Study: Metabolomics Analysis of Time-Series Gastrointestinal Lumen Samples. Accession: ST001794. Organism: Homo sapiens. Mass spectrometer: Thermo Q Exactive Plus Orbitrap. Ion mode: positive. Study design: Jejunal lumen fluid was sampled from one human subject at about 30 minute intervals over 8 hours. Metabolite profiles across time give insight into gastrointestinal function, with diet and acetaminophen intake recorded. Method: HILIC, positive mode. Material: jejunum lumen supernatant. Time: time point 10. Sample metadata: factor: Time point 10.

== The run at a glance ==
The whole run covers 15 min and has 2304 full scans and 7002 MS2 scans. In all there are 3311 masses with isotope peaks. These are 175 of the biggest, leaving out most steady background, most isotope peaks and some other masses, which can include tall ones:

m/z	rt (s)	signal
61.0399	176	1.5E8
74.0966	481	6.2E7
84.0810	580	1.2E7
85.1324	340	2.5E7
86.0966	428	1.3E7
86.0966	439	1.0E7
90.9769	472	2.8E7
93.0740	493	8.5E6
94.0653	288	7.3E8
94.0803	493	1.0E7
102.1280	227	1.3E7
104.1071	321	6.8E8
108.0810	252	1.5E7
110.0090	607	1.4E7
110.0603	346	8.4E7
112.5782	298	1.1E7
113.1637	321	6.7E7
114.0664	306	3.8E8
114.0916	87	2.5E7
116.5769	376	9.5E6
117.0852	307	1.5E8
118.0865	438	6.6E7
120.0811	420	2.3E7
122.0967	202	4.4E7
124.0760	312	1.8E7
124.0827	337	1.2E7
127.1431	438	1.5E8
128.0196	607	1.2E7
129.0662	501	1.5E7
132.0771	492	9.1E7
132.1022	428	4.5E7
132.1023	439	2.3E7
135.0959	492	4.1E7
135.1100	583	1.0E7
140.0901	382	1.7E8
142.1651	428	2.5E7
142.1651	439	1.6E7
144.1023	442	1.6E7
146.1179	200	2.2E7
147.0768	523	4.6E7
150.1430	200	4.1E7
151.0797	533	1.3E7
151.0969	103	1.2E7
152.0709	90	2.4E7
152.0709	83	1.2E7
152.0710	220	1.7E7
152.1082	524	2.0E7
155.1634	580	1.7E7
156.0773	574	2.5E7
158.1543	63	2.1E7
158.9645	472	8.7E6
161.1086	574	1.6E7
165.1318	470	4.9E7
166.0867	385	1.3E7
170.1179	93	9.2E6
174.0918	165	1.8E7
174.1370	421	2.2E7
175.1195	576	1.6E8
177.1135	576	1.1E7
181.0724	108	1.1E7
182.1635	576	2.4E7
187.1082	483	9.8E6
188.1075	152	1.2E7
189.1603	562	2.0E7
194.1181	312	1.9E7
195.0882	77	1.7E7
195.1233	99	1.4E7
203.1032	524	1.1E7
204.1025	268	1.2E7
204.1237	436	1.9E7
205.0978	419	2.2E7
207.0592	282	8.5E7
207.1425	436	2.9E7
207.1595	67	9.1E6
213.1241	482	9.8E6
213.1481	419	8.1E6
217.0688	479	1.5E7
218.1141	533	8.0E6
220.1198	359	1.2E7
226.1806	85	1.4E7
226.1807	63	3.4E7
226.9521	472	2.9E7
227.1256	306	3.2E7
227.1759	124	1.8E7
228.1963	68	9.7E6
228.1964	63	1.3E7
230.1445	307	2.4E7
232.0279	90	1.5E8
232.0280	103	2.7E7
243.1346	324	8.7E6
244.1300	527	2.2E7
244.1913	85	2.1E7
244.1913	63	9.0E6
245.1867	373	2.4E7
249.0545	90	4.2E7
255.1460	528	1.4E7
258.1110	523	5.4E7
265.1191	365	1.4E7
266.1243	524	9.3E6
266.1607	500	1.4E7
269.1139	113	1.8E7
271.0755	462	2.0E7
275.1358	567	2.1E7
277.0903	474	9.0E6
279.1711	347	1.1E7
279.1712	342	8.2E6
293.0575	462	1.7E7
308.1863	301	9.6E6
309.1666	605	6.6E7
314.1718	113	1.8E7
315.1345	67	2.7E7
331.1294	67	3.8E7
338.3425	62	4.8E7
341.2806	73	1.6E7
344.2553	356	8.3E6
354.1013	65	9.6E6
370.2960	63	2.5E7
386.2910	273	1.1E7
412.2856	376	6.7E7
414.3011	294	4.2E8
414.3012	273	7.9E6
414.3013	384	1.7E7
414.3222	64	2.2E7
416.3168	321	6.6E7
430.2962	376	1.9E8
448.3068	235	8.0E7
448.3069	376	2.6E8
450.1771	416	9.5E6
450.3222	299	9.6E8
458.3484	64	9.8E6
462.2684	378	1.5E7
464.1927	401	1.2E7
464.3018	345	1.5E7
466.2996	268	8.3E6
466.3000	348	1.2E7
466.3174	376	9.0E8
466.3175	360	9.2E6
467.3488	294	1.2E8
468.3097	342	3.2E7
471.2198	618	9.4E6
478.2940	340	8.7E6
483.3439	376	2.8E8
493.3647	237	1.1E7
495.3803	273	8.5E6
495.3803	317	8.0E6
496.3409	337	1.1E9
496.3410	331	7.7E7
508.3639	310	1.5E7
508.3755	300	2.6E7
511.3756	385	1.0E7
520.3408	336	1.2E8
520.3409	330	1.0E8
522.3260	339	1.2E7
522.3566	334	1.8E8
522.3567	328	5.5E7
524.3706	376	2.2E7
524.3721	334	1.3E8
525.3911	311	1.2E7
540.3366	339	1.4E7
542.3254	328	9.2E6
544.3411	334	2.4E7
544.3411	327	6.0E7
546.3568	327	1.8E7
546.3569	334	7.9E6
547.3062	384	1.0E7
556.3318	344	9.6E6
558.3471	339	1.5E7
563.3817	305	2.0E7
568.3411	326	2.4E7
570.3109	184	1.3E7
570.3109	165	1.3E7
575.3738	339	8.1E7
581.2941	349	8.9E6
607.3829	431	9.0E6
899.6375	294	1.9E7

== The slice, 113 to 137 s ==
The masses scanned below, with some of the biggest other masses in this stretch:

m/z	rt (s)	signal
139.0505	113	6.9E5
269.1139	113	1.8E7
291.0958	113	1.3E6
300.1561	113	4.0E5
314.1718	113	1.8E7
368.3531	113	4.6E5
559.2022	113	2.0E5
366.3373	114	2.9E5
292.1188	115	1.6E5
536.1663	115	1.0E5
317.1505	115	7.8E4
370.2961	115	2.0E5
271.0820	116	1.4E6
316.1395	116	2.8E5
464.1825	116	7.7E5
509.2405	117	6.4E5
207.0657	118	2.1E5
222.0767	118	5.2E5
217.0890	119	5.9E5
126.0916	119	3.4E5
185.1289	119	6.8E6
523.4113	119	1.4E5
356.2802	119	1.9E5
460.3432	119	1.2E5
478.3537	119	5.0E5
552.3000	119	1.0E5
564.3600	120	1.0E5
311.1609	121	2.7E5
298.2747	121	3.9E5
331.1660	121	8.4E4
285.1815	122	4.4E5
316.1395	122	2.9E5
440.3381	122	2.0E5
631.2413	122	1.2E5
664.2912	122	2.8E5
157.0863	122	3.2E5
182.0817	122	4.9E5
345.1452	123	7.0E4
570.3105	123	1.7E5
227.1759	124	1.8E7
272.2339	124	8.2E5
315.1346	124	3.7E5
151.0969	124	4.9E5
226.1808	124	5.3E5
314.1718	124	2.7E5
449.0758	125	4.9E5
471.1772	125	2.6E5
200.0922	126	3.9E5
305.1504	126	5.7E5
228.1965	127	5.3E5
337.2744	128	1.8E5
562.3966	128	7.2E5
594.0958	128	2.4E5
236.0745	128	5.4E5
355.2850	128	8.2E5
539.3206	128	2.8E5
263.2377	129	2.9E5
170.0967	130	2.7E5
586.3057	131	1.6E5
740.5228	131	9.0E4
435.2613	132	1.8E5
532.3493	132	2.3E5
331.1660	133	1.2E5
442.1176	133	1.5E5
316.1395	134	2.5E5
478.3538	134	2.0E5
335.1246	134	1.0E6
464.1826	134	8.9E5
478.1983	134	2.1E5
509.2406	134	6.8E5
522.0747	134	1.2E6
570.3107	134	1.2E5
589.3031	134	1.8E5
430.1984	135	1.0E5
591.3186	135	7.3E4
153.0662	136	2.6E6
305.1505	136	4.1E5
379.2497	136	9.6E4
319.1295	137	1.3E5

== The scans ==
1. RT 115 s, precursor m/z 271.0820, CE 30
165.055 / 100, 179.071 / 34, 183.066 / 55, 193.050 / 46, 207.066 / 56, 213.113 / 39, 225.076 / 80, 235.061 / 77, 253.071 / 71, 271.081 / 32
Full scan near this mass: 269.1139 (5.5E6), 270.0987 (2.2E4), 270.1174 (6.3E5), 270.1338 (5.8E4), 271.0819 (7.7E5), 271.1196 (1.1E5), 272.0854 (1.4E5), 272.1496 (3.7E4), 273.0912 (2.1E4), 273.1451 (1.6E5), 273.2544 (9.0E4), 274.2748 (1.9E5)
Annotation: The ion is C12H15O7+. Estimated probability 1.00.
Peak assignments: 271.081 = precursor; 253.071 = C12H13O6+ (H2O lost); 235.061 = C12H11O5+ (2 H2O lost); 225.076 = C11H13O5+ (CH2O2 lost); 207.066 = C11H11O4+ (CH2O2 + H2O lost); 193.050 = C10H9O4+ (C2H6O3 lost); 183.066 = C9H11O4+ (C3H4O3 lost); 179.071 = C10H11O3+ (C2H4O4 lost); 165.055 = C9H9O3+ (C3H6O4 lost)

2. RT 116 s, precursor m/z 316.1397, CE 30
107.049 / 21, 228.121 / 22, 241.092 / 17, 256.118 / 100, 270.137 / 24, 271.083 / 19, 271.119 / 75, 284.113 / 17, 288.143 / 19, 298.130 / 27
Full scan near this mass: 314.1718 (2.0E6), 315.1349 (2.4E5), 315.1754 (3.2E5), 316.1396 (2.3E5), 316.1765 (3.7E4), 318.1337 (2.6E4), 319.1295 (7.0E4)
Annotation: Mass differences fit H2O to 298.130, CH4O to 284.113, CH3NO to 271.119, C2H4O2 to 256.118. Candidate ion formulas, none certain: C14H22NO7+ 0.95. The first would be C14H21NO7 as [M+H]+. If C14H22NO7+: assigned product ions: 298.130 C14H20NO6+, 284.113 C13H18NO6+, 271.119 C13H19O6+, 256.118 C12H18NO5+, 107.049 C7H7O+. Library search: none.

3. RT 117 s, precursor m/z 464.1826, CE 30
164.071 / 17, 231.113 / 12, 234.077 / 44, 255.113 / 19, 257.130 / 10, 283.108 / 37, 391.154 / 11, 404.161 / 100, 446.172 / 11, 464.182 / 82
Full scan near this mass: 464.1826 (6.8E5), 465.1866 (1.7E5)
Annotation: C25H26N3O6+; most likely C25H25N3O6 as [M+H]+. No structure assigned. Estimated probability 0.97.
Peak assignments: 464.182 = precursor; 446.172 = C25H24N3O5+ (H2O lost); 404.161 = C23H22N3O4+ (C2H4O2 lost); 391.154 = C22H21N3O4+•; 283.108 = C16H15N2O3+ (C9H11NO3 lost); 257.130 = C15H17N2O2+; 255.113 = C15H15N2O2+; 234.077 = C12H12NO4+; 231.113 = C13H15N2O2+; 164.071 = C9H10NO2+

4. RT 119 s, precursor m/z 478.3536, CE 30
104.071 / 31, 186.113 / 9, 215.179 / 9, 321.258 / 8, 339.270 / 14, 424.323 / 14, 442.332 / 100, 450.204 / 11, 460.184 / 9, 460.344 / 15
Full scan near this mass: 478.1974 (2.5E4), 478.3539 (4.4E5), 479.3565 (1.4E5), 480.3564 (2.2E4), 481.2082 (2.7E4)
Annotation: C28H48NO5+; most likely C28H47NO5 as [M+H]+. No structure assigned. Estimated probability 0.91. Likely class: Steroids and steroid derivatives.
Peak assignments: 460.344 = C28H46NO4+ (H2O lost); 442.332 = C28H44NO3+ (2 H2O lost); 424.323 = C28H42NO2+ (3 H2O lost); 215.179 = C16H23+; 186.113 = C9H16NO3+; 104.071 = C4H10NO2+

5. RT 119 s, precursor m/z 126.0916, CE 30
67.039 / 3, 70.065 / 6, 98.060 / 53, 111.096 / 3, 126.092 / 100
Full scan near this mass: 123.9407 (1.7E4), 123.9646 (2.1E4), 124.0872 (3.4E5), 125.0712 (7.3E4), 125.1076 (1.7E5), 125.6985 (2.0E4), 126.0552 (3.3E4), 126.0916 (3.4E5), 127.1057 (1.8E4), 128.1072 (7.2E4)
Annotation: The ion is C7H12NO+. Possibly formed in the source. Estimated probability 0.99.
Peak assignments: 126.092 = precursor; 98.060 = C5H8NO+ (C2H4 lost); 70.065 = C4H8N+ (C3H4O lost)

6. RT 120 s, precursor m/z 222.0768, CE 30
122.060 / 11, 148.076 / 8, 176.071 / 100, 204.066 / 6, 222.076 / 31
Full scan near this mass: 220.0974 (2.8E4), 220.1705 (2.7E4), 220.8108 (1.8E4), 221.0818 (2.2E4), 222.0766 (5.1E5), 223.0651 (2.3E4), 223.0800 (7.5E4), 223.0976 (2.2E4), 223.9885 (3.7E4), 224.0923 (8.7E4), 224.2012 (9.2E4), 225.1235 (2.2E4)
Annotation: C11H12NO4+; most likely C11H11NO4 as [M+H]+. No structure assigned. Estimated probability 0.97.
Peak assignments: 222.076 = precursor; 204.066 = C11H10NO3+ (H2O lost); 176.071 = C10H10NO2+ (CH2O2 lost); 148.076 = C9H10NO+ (C2H2O3 lost); 122.060 = C7H8NO+ (C4H4O3 lost)

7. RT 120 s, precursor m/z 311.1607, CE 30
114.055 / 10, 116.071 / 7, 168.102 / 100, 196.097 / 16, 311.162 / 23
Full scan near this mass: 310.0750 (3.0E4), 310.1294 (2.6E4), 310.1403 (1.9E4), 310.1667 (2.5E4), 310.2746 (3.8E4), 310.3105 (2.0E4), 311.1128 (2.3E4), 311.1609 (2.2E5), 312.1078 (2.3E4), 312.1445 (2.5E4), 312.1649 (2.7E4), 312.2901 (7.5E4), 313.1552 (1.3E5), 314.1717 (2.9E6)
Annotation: C15H23N2O5+; most likely C15H22N2O5 as [M+H]+. No structure assigned. Estimated probability 0.88.
Peak assignments: 311.162 = precursor; 196.097 = C10H14NO3+ (C5H9NO2 lost); 168.102 = C9H14NO2+ (C6H9NO3 lost); 116.071 = C5H10NO2+ (C10H13NO3 lost); 114.055 = C5H8NO2+ (C10H15NO3 lost)

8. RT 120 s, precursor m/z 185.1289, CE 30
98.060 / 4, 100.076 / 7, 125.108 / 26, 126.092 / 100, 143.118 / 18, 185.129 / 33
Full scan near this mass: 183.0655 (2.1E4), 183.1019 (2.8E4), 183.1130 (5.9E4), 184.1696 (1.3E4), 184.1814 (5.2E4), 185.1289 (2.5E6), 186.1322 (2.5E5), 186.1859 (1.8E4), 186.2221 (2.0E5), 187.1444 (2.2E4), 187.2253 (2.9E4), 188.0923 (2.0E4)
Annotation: The ion is C9H17N2O2+. Estimated probability 1.00. Likely class: Pyrrolidines.
Peak assignments: 185.129 = precursor; 143.118 = C7H15N2O+ (C2H2O lost); 126.092 = C7H12NO+ (C2H5NO lost); 125.108 = C7H13N2+ (C2H4O2 lost); 100.076 = C5H10NO+ (C4H7NO lost)

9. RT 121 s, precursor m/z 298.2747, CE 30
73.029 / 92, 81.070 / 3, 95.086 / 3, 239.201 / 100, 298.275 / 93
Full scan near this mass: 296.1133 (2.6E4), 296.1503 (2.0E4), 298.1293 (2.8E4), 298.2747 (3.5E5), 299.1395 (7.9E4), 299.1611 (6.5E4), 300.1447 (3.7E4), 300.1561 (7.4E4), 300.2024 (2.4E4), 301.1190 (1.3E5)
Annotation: The ion is C18H36NO2+. Estimated probability 0.99.
Peak assignments: 298.275 = precursor; 239.201 = C15H27O2+ (C3H9N lost); 73.029 = C3H5O2+

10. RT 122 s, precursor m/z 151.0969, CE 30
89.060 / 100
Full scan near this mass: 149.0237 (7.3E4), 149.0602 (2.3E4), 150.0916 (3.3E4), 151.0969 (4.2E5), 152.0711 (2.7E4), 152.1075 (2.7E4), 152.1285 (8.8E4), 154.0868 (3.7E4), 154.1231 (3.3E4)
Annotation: C6H15O4+; most likely C6H14O4 as [M+H]+. No structure assigned. Estimated probability 0.85.
Possible structures for C6H14O4 [M+H]+ (probability): Triethylene glycol, OCCOCCOCCO, p=0.41; not listed, p=0.59
Peak assignments: 89.060 = C4H9O2+ (C2H6O2 lost)

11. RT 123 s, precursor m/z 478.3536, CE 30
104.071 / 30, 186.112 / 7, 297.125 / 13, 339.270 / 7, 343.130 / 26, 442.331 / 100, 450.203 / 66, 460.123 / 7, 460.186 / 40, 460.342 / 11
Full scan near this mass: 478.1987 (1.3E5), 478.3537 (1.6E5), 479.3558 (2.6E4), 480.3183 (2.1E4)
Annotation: C28H48NO5+; most likely C28H47NO5 as [M+H]+. No structure assigned.

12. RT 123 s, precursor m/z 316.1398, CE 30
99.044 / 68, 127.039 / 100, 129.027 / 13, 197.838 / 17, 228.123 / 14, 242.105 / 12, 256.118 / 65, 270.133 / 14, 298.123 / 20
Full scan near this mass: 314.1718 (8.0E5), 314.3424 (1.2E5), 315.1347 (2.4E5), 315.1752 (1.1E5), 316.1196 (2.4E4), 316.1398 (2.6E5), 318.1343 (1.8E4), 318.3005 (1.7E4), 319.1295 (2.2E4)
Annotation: Ion formula probably C14H22NO7+. Estimated probability 0.71.
Peak assignments: 228.123 = C11H18NO4+ (C3H4O3 lost); 127.039 = C6H7O3+ (C8H15NO4 lost); 99.044 = C5H7O2+

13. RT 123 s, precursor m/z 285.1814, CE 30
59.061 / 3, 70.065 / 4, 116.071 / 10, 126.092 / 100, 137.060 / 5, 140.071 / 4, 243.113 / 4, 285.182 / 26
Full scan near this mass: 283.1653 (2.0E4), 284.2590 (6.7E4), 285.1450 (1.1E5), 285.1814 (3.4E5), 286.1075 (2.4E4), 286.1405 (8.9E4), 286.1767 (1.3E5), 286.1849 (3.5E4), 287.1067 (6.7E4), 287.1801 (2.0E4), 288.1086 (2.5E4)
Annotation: The ion is C14H25N2O4+. Estimated probability 0.97.
Peak assignments: 285.182 = precursor; 137.060 = C8H9O2+ (C6H16N2O2 lost); 126.092 = C7H12NO+ (C7H13NO3 lost); 116.071 = C5H10NO2+ (C9H15NO2 lost); 70.065 = C4H8N+

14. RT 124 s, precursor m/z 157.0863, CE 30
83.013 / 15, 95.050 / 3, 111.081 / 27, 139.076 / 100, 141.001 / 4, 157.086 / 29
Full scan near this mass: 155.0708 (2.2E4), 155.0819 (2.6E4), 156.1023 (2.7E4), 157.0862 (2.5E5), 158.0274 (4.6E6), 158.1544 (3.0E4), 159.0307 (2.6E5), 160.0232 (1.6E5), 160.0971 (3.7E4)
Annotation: C8H13O3+; most likely C8H12O3 as [M+H]+. No structure assigned. Estimated probability 0.94.
Peak assignments: 157.086 = precursor; 139.076 = C8H11O2+ (H2O lost); 111.081 = C7H11O+ (CH2O2 lost); 83.013 = C4H3O2+ (C4H10O lost)

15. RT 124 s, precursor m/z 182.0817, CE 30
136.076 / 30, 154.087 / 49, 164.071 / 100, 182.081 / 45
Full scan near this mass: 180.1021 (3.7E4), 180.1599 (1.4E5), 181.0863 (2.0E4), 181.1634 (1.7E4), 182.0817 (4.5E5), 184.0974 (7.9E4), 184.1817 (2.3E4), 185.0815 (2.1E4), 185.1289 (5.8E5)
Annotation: The ion is C9H12NO3+. Estimated probability 0.99.
Peak assignments: 182.081 = precursor; 164.071 = C9H10NO2+ (H2O lost); 154.087 = C8H12NO2+ (CO lost); 136.076 = C8H10NO+ (CH2O2 lost)

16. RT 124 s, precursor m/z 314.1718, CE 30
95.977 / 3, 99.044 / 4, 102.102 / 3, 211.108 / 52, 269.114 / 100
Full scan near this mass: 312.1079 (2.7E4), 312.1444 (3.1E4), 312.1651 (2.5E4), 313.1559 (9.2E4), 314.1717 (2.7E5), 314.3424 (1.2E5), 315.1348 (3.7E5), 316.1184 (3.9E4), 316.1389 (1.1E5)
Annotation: The ion is C14H24N3O5+. A better scan would help confirm this. Estimated probability 0.93.
Peak assignments: 269.114 = C12H17N2O5+ (C2H7N lost); 211.108 = C10H15N2O3+ (C4H9NO2 lost); 99.044 = C5H7O2+

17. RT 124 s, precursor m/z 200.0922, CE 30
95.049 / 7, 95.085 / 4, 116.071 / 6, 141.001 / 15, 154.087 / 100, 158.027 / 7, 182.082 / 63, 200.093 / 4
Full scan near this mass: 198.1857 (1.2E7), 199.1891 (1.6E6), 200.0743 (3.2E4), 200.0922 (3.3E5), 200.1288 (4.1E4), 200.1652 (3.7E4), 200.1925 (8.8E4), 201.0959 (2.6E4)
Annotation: C9H14NO4+; most likely C9H13NO4 as [M+H]+. No structure assigned. Estimated probability 0.89.
Possible structures for C9H13NO4 [M+H]+ (probability): 1-(2-oxobutanoyl)pyrrolidine-2-carboxylic acid, CCC(=O)C(=O)N1CCCC1C(=O)O, p=0.06; C#CCCCC(=O)NC(CO)C(=O)O (in silico), p=0.05; 1-(3-oxobutanoyl)pyrrolidine-2-carboxylic acid, CC(=O)CC(=O)N1CCCC1C(=O)O (in silico), p=0.04; not listed, p=0.85
Peak assignments: 200.093 = precursor; 182.082 = C9H12NO3+ (H2O lost); 154.087 = C8H12NO2+ (CH2O2 lost); 116.071 = C5H10NO2+ (C4H4O2 lost); 95.085 = C7H11+ (C2H3NO4 lost); 95.049 = C6H7O+ (C3H7NO3 lost)

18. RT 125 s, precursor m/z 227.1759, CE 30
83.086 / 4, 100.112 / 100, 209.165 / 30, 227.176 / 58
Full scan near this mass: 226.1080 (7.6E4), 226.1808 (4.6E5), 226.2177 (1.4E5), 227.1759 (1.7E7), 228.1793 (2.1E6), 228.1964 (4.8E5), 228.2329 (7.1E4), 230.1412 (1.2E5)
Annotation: The ion is C12H23N2O2+. Estimated probability 1.00.
Peak assignments: 227.176 = precursor; 209.165 = C12H21N2O+ (H2O lost); 100.112 = C6H14N+ (C6H9NO2 lost)

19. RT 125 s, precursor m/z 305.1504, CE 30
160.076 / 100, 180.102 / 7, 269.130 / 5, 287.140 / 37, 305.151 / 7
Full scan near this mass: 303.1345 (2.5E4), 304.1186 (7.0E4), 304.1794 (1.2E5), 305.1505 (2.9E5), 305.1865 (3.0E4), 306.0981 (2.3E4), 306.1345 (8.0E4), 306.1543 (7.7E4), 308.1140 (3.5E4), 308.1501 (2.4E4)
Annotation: C16H21N2O4+; most likely C16H20N2O4 as [M+H]+. No structure assigned. Estimated probability 0.99.
Possible structures for C16H20N2O4 [M+H]+ (probability): O=C(O)CCCCC(=O)NCCc1c[nH]c2ccc(O)cc12 (in silico), p=0.20; not listed, p=0.80
Peak assignments: 305.151 = precursor; 287.140 = C16H19N2O3+ (H2O lost); 269.130 = C16H17N2O2+ (2 H2O lost); 180.102 = C10H14NO2+ (C6H7NO2 lost); 160.076 = C10H10NO+ (C6H11NO3 lost)

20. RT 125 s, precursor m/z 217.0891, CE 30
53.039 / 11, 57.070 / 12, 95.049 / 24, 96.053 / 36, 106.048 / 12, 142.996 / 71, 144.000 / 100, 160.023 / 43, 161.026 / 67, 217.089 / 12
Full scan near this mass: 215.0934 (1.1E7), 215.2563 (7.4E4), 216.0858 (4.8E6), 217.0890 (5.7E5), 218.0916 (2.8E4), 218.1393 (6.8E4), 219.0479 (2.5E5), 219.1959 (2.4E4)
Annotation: Probably not a sample metabolite as such: magnesium adduct ion, MgC4H16N3O4Na+. Estimated probability 0.55.

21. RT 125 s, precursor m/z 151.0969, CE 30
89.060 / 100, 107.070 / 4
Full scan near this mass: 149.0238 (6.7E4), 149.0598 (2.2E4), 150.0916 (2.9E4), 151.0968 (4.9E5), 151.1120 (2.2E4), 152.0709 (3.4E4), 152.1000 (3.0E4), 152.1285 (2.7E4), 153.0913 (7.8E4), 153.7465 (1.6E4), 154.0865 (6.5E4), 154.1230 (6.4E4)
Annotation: Tentatively Triethylene glycol, OCCOCCOCCO (C6H14O4, [M+H]+). Estimated probability 0.52.
Possible structures for C6H14O4 [M+H]+ (probability): Triethylene glycol, OCCOCCOCCO, p=0.52; not listed, p=0.48
Peak assignments: 107.070 = C4H11O3+ (C2H4O lost); 89.060 = C4H9O2+ (C2H6O2 lost)

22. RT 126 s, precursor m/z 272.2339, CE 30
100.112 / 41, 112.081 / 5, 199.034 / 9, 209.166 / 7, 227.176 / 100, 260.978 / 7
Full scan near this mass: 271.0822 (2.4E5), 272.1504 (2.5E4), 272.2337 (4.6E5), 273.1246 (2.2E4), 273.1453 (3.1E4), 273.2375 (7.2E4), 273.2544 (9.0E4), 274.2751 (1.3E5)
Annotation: Mass differences fit C2H7N to 227.176. Candidate ion formulas, none certain: C14H30N3O2+ 0.63. The first would be C14H29N3O2 as [M+H]+. If C14H30N3O2+: peaks explained: 227.176 C12H23N2O2+, 209.166 C12H21N2O+, 100.112 C6H14N+. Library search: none.

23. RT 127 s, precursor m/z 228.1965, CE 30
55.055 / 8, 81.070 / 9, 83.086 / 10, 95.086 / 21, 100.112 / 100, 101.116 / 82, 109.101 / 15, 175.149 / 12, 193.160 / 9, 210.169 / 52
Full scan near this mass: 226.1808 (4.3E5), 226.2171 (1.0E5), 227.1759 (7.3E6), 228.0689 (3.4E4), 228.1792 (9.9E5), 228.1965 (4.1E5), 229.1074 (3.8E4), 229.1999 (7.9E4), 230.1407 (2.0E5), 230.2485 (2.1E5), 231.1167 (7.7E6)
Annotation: [M+H]+ of C13H25NO2; a weak lead is 13-aminotridec-8-enoic acid, NCCCCC=CCCCCCCC(=O)O or something close to it. Estimated probability 0.67. The spectrum may be mixed.
Peak assignments: 193.160 = C13H21O+ (H2O + NH3 lost); 175.149 = C13H19+ (2 H2O + NH3 lost); 109.101 = C8H13+ (C5H13NO2 lost); 100.112 = C6H14N+ (C7H12O2 lost); 95.086 = C7H11+ (C6H15NO2 lost); 83.086 = C6H11+ (C7H15NO2 lost); 81.070 = C6H9+ (C7H17NO2 lost); 55.055 = C4H7+ (C9H19NO2 lost)

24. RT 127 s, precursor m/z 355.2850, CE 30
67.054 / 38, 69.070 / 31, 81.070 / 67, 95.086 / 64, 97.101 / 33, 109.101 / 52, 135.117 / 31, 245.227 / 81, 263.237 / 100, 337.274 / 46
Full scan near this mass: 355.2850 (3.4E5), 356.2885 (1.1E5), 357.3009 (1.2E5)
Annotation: C21H39O4+; most likely C21H38O4 as [M+H]+. No structure assigned. Estimated probability 0.96.
Peak assignments: 337.274 = C21H37O3+ (H2O lost); 263.237 = C18H31O+ (C3H8O3 lost); 245.227 = C18H29+; 135.117 = C10H15+; 109.101 = C8H13+; 97.101 = C7H13+; 95.086 = C7H11+; 81.070 = C6H9+; 69.070 = C5H9+; 67.054 = C5H7+

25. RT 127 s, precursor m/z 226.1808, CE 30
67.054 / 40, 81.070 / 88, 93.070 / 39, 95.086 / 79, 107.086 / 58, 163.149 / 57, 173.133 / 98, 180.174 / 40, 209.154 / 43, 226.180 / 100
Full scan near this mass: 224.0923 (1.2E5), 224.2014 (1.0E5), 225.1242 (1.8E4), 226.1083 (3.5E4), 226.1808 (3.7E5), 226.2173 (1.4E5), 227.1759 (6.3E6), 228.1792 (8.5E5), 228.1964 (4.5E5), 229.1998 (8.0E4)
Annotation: The ion is C13H24NO2+. Estimated probability 0.99.
Peak assignments: 226.180 = precursor; 209.154 = C13H21O2+ (NH3 lost); 180.174 = C12H22N+ (CH2O2 lost); 173.133 = C13H17+ (2 H2O + NH3 lost); 163.149 = C12H19+ (CH5NO2 lost); 107.086 = C8H11+ (C5H13NO2 lost); 95.086 = C7H11+ (C6H13NO2 lost); 93.070 = C7H9+ (C6H15NO2 lost); 81.070 = C6H9+ (C7H15NO2 lost); 67.054 = C5H7+ (C8H17NO2 lost)

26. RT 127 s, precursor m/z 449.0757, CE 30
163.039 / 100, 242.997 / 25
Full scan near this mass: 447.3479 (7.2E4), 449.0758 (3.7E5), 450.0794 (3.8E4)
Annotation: Candidate ion formulas, none certain: C20H18ClN2O8+ 0.16. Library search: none.

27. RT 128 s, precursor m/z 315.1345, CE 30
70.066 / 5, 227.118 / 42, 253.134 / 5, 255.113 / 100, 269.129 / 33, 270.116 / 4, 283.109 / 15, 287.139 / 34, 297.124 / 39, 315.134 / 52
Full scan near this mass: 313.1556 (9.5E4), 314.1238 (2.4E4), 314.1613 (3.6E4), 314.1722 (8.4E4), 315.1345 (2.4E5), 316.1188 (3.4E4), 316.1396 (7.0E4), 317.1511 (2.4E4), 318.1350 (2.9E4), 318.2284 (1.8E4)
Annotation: C17H19N2O4+; most likely C17H18N2O4 as [M+H]+. No structure assigned. Estimated probability 0.96.
Peak assignments: 315.134 = precursor; 297.124 = C17H17N2O3+ (H2O lost); 287.139 = C16H19N2O3+ (CO lost); 283.109 = C16H15N2O3+ (CH4O lost); 269.129 = C16H17N2O2+ (CH2O2 lost); 255.113 = C15H15N2O2+ (C2H4O2 lost); 253.134 = C16H17N2O+ (CH2O3 lost); 227.118 = C14H15N2O+ (C3H4O3 lost); 70.066 = C4H8N+

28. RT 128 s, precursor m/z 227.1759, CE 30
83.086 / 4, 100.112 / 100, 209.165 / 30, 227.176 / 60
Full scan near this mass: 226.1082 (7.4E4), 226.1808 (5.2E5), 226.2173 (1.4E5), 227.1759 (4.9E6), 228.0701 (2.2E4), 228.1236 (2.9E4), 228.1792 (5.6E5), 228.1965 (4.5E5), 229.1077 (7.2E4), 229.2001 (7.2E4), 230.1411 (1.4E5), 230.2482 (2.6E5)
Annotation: The ion is C12H23N2O2+. Estimated probability 1.00.
Peak assignments: 227.176 = precursor; 209.165 = C12H21N2O+ (H2O lost); 100.112 = C6H14N+ (C6H9NO2 lost); 83.086 = C6H11+ (C6H12N2O2 lost)

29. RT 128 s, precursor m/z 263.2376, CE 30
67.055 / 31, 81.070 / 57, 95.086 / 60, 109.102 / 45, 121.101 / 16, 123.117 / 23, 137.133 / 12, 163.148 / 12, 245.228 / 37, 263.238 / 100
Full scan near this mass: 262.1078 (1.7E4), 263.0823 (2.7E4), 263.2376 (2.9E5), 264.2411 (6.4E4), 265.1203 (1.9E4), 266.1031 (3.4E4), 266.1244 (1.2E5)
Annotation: Elutes with scan 24, whose fragments include this mass, so it may be a piece formed before the scan. From this scan alone: The ion is C18H31O+. Estimated probability 1.00. Likely class: Fatty Acyls.
Peak assignments: 263.238 = precursor; 245.228 = C18H29+ (H2O lost); 163.148 = C12H19+ (C6H12O lost); 137.133 = C10H17+ (C8H14O lost); 123.117 = C9H15+ (C9H16O lost); 121.101 = C9H13+ (C9H18O lost); 109.102 = C8H13+ (C10H18O lost); 95.086 = C7H11+ (C11H20O lost); 81.070 = C6H9+ (C12H22O lost); 67.055 = C5H7+ (C13H24O lost)

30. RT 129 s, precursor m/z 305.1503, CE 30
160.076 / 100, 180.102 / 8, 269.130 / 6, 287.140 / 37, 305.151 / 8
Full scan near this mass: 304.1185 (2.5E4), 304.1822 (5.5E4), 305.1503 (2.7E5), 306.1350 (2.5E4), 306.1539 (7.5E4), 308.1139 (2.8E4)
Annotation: C16H21N2O4+; most likely C16H20N2O4 as [M+H]+. No structure assigned. Estimated probability 0.98. Likely class: Indoles and derivatives.
Possible structures for C16H20N2O4 [M+H]+ (probability): O=C(O)CCCCC(=O)NCCc1c[nH]c2ccc(O)cc12 (in silico), p=0.20; not listed, p=0.80
Peak assignments: 305.151 = precursor; 287.140 = C16H19N2O3+ (H2O lost); 269.130 = C16H17N2O2+ (2 H2O lost); 180.102 = C10H14NO2+ (C6H7NO2 lost); 160.076 = C10H10NO+ (C6H11NO3 lost)

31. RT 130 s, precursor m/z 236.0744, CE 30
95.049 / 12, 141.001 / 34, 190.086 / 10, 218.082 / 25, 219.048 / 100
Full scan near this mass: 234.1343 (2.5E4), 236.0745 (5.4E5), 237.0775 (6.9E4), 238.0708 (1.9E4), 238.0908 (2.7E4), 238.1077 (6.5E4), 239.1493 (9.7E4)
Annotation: [M+NH4]+ of C12H10O2S: Diphenylsulfone, O=S(=O)(c1ccccc1)c1ccccc1. Estimated probability 0.94. Likely class: Benzene and substituted derivatives.
Possible structures for C12H10O2S [M+NH4]+ (probability): Diphenylsulfone, O=S(=O)(c1ccccc1)c1ccccc1, p=0.94; not listed, p=0.06
Peak assignments: 219.048 = C12H11O2S+ (NH3 lost); 190.086 = C11H12NO2+ (CH2S lost); 141.001 = C6H5O2S+ from *S(=O)(=O)c1ccccc1; 95.049 = C6H7O+ (C6H7NOS lost)

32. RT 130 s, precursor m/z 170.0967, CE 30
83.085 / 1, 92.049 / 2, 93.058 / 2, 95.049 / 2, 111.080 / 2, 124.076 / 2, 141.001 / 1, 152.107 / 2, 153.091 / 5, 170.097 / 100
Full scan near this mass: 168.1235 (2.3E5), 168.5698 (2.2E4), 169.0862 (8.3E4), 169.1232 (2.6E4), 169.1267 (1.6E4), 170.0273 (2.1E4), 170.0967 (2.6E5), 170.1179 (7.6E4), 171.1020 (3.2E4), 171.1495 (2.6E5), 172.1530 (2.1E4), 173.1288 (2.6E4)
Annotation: The ion is C12H12N+.

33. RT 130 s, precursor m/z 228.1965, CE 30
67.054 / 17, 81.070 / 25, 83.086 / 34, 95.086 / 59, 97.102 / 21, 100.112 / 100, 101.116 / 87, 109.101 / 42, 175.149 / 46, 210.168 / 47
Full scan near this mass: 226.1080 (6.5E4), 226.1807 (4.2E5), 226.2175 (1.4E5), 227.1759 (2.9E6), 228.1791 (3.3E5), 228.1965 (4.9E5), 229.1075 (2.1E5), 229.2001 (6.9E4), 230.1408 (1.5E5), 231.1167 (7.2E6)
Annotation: C13H26NO2+; most likely C13H25NO2 as [M+H]+. No structure assigned. Estimated probability 0.85.
Possible structures for C13H25NO2 [M+H]+ (probability): 13-aminotridec-8-enoic acid, NCCCCC=CCCCCCCC(=O)O, p=0.42; not listed, p=0.58
Peak assignments: 175.149 = C13H19+ (2 H2O + NH3 lost); 109.101 = C8H13+ (C5H13NO2 lost); 100.112 = C6H14N+ (C7H12O2 lost); 97.102 = C7H13+ (C6H13NO2 lost); 95.086 = C7H11+ (C6H15NO2 lost); 83.086 = C6H11+ (C7H15NO2 lost); 81.070 = C6H9+ (C7H17NO2 lost); 67.054 = C5H7+ (C8H19NO2 lost)

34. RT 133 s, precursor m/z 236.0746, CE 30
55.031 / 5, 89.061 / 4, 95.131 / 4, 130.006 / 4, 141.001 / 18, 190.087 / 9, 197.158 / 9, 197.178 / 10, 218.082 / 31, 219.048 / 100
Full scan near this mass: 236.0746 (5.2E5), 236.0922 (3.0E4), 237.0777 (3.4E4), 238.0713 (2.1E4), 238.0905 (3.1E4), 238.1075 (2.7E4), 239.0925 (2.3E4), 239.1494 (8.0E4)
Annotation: Ion formula probably C12H14NO2S+. A better scan would help confirm this. Estimated probability 0.90.
Peak assignments: 219.048 = C12H11O2S+ (NH3 lost); 190.087 = C11H12NO2+ (CH2S lost); 141.001 = C6H5O2S+ (C6H9N lost)

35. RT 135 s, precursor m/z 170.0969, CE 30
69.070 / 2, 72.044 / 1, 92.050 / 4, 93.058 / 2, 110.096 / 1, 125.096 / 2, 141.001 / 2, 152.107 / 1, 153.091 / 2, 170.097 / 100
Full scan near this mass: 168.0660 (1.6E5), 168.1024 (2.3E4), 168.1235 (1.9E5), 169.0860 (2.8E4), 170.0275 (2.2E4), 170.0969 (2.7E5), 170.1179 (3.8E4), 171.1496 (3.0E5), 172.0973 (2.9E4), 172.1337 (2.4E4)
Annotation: The ion is C12H12N+.

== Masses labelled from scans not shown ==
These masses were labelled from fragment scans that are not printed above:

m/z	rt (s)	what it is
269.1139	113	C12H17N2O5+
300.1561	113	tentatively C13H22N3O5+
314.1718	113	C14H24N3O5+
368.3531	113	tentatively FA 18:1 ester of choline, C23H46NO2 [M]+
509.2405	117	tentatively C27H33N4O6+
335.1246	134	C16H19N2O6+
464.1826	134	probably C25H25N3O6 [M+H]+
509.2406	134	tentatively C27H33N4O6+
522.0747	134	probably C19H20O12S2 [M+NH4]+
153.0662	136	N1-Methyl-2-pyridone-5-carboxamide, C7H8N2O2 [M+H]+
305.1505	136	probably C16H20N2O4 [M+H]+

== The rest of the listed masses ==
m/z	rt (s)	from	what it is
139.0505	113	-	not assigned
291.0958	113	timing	probably [M+Na]+ of the molecule that gives 269.1139 (C12H16N2O5)
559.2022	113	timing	probably [2M+Na]+ of the molecule that gives 269.1139 (C12H16N2O5)
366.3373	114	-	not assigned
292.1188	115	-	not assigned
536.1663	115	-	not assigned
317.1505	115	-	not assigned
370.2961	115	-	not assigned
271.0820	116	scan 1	C12H15O7+
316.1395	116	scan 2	not assigned
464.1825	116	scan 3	probably C25H25N3O6 [M+H]+
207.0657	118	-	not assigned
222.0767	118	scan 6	probably C11H11NO4 [M+H]+
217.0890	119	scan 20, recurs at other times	probably a magnesium adduct ion (perhaps background, or a peak's tail)
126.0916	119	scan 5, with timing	C7H12NO+, probably an in-source fragment of the molecule that gives 185.1289 (C9H17N2O2+)
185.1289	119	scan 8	C9H17N2O2+
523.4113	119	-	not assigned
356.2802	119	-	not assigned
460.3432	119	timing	probably [M+H-H2O]+ of the molecule that gives 478.3537 (C28H47NO5)
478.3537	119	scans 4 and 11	probably C28H47NO5 [M+H]+
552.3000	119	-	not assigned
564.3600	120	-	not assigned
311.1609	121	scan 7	probably C15H22N2O5 [M+H]+
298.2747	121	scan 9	C18H36NO2+
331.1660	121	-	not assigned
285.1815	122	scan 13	C14H25N2O4+
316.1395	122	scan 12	tentatively C14H22NO7+
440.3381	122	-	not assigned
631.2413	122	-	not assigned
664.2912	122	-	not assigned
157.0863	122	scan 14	probably C8H12O3 [M+H]+
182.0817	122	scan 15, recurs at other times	C9H12NO3+ (perhaps background, or a peak's tail)
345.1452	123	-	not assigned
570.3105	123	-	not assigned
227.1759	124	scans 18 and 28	C12H23N2O2+
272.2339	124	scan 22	not assigned
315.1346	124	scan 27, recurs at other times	probably C17H18N2O4 [M+H]+ (perhaps background, or a peak's tail)
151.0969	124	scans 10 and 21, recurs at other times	tentatively Triethylene glycol, C6H14O4 [M+H]+, usually a lab contaminant (perhaps background, or a peak's tail)
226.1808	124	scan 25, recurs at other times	C13H24NO2+ (perhaps background, or a peak's tail)
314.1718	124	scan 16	probably C14H24N3O5+
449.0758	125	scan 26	not assigned
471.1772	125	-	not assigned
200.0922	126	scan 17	probably C9H13NO4 [M+H]+
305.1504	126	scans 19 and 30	probably C16H20N2O4 [M+H]+
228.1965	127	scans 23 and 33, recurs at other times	tentatively 13-aminotridec-8-enoic acid or an isomer, C13H25NO2 [M+H]+ (the spectrum may be mixed) (perhaps background, or a peak's tail)
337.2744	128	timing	probably [M+H-H2O]+ of the molecule that gives 355.2850 (C21H38O4)
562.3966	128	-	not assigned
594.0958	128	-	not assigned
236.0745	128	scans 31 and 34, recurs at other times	Diphenylsulfone, C12H10O2S [M+NH4]+, usually a lab contaminant (perhaps background, or a peak's tail)
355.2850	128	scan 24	probably C21H38O4 [M+H]+
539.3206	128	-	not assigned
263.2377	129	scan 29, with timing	C18H31O+, probably an in-source fragment of the molecule that gives 355.2850 (C21H38O4)
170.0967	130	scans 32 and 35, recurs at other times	probably C12H12N+ (perhaps background, or a peak's tail)
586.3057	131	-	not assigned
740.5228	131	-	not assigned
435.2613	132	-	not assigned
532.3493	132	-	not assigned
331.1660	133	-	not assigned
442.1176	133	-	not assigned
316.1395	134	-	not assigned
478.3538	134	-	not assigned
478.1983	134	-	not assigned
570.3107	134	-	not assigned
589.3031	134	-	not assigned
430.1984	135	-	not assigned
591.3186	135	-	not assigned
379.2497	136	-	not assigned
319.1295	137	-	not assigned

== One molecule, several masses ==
- At 113 s, 3 masses probably come from one molecule, C12H16N2O5: 269.1139 [M+H]+, 291.0958 [M+Na]+ and 559.2022 [2M+Na]+.
- At 119 s, 2 masses probably come from one molecule, C28H47NO5: 478.3537 [M+H]+ and 460.3432 [M+H-H2O]+.
- At 128 s, 3 masses probably come from one molecule, C21H38O4: 355.2850 [M+H]+, 337.2744 [M+H-H2O]+ and 263.2377 fragment.